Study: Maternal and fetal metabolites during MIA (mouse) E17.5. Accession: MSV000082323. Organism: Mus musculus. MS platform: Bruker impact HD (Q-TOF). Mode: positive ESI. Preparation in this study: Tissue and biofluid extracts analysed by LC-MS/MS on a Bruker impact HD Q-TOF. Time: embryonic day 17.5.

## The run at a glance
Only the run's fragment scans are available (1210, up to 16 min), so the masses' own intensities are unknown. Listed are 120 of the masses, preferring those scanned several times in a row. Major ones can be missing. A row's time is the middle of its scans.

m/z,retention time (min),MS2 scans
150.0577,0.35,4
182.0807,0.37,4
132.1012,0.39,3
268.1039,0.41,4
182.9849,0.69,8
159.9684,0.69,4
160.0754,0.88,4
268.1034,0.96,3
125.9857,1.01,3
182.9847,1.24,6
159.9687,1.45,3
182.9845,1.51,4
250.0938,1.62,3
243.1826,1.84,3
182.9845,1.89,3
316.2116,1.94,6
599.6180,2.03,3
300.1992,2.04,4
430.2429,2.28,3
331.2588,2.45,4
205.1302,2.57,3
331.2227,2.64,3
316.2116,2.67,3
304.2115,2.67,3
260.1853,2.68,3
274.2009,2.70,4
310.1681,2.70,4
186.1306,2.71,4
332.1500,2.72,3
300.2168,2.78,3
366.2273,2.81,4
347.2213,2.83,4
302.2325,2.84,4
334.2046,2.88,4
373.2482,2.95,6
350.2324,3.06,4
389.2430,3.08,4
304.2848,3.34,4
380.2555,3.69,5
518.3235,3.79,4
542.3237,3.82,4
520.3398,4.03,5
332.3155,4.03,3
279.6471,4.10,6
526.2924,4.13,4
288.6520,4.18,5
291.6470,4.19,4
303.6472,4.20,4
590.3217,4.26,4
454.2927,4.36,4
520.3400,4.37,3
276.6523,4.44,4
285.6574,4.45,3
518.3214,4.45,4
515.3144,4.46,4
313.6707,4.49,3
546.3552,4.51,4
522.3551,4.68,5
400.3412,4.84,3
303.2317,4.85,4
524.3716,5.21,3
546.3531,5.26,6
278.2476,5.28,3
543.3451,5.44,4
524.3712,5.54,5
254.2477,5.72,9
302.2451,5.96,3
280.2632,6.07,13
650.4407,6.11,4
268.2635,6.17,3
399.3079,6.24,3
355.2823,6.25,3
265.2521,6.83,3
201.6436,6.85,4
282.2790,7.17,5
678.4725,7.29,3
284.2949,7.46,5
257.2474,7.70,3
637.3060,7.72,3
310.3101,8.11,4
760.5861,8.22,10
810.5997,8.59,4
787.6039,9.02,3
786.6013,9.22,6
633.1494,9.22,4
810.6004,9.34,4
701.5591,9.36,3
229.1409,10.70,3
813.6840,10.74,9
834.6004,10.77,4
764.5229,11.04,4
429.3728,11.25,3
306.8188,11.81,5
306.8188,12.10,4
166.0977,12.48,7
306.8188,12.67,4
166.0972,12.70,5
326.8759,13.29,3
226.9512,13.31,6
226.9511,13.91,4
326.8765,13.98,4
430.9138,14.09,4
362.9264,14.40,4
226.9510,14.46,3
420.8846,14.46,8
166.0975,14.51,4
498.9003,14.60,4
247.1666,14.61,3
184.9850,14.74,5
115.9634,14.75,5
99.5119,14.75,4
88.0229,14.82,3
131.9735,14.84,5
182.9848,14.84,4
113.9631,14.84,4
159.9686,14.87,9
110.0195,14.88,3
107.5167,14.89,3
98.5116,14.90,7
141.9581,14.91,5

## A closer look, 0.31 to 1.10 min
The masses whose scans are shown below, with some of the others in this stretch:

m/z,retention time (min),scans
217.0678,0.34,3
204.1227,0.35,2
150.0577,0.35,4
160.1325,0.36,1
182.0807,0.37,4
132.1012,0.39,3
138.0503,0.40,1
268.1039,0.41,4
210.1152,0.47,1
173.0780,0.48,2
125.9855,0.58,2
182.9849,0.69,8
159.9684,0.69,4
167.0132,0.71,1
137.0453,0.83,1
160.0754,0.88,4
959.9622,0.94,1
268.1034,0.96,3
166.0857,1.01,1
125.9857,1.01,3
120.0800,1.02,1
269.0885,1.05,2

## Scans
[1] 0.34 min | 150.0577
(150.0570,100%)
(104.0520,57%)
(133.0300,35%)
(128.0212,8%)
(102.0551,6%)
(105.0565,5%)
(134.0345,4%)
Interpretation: Likely Methionine, CSCCC(N)C(=O)O (C5H11NO2S, [M+H]+). Confidence 0.81. Likely class: Carboxylic acids and derivatives. This scan alone may not settle the call.
Peak assignments:
- 150.0570 precursor
- 104.0520 C4H10NS+
- 102.0551 C4H8NO2+
Candidates for C5H11NO2S [M+H]+, with the chance of each:
- Methionine, CSCCC(N)C(=O)O: 0.81
- other: 0.19

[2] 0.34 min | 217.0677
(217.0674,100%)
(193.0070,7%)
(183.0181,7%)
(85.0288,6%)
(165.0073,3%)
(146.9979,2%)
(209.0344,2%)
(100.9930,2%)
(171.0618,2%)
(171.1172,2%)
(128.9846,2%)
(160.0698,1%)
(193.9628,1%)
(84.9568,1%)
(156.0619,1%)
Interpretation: Losses from the precursor: CH2O2 to 171.0618. No confident formula. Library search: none.

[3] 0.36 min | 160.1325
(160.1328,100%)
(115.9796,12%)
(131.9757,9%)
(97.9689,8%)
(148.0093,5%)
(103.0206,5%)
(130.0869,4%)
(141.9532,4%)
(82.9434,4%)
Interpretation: Ion formula probably C8H18NO2+. This scan alone may not settle the call.

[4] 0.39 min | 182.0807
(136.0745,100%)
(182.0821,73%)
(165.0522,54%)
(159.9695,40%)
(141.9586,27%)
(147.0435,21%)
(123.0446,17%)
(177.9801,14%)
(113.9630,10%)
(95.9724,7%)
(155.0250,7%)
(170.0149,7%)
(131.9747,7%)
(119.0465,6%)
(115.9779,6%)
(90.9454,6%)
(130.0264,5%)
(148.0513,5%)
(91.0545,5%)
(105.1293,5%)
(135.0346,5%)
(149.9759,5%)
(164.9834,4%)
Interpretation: Composition C9H12NO3+; not identified further. This scan alone may not settle the call.

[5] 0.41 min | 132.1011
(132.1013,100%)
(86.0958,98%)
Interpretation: Ion C6H14NO2+, likely [M+H]+ of C6H13NO2; structure open. Confidence 0.91. Likely class: Carboxylic acids and derivatives. This scan alone may not settle the call.
Peak assignments:
- 132.1013 precursor
- 86.0958 C5H12N+
Candidates for C6H13NO2 [M+H]+, with the chance of each:
- 2-(propylamino)propanoic acid, CCCNC(C)C(=O)O: 0.09
- Leucine, CC(C)CC(N)C(=O)O: 0.08
- other: 0.83

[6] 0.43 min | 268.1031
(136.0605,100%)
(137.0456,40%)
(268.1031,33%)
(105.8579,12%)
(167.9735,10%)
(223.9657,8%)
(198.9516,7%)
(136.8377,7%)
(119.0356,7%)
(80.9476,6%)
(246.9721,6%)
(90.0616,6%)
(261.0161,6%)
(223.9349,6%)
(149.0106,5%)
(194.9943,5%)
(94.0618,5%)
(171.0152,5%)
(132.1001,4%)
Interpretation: [M+H]+ of C10H13N5O4; a weak lead is Adenosine, Nc1ncnc2c1ncn2C1OC(CO)C(O)C1O or something close to it. Confidence 0.60. Likely class: Purine nucleosides.
Peak assignments:
- 268.1031 precursor
- 171.0152 C4H3N4O4+
- 137.0456 C5H5N4O+
- 119.0356 C5H3N4+
Candidates for C10H13N5O4 [M+H]+, with the chance of each:
- Adenosine, Nc1ncnc2c1ncn2C1OC(CO)C(O)C1O: 0.29
- 2-(6-aminopurin-9-yl)-5-methoxyoxolane-3,4-diol, COC1OC(n2cnc3c(N)ncnc32)C(O)C1O: 0.07
- other: 0.64

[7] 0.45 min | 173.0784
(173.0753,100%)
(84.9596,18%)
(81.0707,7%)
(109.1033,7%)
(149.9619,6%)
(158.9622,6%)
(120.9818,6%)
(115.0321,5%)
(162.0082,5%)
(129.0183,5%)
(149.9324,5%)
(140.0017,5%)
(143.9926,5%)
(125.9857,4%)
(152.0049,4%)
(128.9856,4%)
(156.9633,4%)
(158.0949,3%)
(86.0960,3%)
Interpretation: No confident formula. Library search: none.

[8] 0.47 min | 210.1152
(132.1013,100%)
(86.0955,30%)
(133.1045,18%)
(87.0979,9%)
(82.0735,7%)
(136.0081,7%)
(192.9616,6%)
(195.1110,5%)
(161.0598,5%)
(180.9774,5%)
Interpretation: Low-mass fragments fit 86.0955 C5H12N+. Candidate ion formulas, none certain: C8H20NO3S+, score 0.43. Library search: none.

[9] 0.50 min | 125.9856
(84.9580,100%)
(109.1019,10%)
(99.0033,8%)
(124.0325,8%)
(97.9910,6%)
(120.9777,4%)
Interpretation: Likely calcium adduct ion: CaC3H4NO2+. Confidence 0.65.

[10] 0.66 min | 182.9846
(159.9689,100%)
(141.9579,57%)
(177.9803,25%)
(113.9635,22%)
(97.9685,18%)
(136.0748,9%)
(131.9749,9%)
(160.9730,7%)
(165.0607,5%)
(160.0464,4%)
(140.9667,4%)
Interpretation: Reads as inorganic or metal-containing ion. Confidence 0.80.

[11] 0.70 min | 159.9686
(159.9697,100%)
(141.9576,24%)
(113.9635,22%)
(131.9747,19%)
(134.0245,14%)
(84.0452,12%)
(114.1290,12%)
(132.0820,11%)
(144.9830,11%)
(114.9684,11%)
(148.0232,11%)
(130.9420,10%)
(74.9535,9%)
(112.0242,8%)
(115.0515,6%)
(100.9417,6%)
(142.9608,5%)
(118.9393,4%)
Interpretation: Ion formula probably C4H2NO4S+. This scan alone may not settle the call.

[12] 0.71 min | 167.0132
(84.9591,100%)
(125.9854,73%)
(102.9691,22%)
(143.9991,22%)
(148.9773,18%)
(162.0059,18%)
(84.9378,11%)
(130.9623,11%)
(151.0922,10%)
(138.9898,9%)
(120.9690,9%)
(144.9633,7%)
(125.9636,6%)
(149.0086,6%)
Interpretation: Reads as inorganic or metal-containing ion. Confidence 0.80.

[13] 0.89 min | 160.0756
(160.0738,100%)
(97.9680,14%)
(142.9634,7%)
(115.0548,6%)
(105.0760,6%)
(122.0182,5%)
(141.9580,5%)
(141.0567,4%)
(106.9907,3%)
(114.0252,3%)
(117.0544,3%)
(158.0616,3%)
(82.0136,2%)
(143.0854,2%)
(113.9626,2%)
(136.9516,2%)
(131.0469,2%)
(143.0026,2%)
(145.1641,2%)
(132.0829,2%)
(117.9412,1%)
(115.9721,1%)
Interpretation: Losses from the precursor: CH3NO to 115.0548. Low-mass fragments fit 115.0548 C9H7+. No confident formula. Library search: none.

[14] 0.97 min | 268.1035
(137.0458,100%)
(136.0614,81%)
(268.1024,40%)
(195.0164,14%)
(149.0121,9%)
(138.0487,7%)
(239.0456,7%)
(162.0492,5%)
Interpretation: [M+H]+ of C10H13N5O4; probably Adenosine, Nc1ncnc2c1ncn2C1OC(CO)C(O)C1O or a near isomer. Confidence 0.71. Likely class: Purine nucleosides.
Peak assignments:
- 268.1024 precursor
- 137.0458 C5H5N4O+
- 136.0614 C5H6N5+
Candidates for C10H13N5O4 [M+H]+, with the chance of each:
- Adenosine, Nc1ncnc2c1ncn2C1OC(CO)C(O)C1O: 0.47
- other: 0.53

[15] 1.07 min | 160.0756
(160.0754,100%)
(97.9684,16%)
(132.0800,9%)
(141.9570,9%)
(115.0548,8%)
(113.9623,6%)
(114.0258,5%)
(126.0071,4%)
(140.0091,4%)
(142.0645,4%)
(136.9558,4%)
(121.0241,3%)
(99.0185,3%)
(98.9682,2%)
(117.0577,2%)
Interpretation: Ion C10H10NO+, likely [M+H]+ of C10H9NO; structure open.

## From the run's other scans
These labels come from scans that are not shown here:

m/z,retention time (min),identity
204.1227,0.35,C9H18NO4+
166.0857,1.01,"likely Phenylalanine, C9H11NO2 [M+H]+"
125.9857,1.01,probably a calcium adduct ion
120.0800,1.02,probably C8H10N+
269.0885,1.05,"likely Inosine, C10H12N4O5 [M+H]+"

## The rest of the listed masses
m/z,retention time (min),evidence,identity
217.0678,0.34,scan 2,unknown
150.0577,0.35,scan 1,"likely Methionine, C5H11NO2S [M+H]+"
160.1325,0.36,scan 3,tentatively C8H18NO2+
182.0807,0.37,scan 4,probably C9H12NO3+
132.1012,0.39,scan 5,probably C6H13NO2 [M+H]+
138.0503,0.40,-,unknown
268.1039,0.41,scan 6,"tentatively Adenosine or an isomer, C10H13N5O4 [M+H]+"
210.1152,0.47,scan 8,unknown
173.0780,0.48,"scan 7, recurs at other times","unknown (perhaps background, or a peak's tail)"
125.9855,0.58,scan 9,probably a calcium adduct ion
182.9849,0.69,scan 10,probably an inorganic or metal-containing ion
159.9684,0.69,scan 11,tentatively C4H2NO4S+
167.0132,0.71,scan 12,probably an inorganic or metal-containing ion
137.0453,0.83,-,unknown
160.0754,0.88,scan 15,probably C10H9NO [M+H]+
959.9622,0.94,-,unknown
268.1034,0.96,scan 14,"likely Adenosine or an isomer, C10H13N5O4 [M+H]+"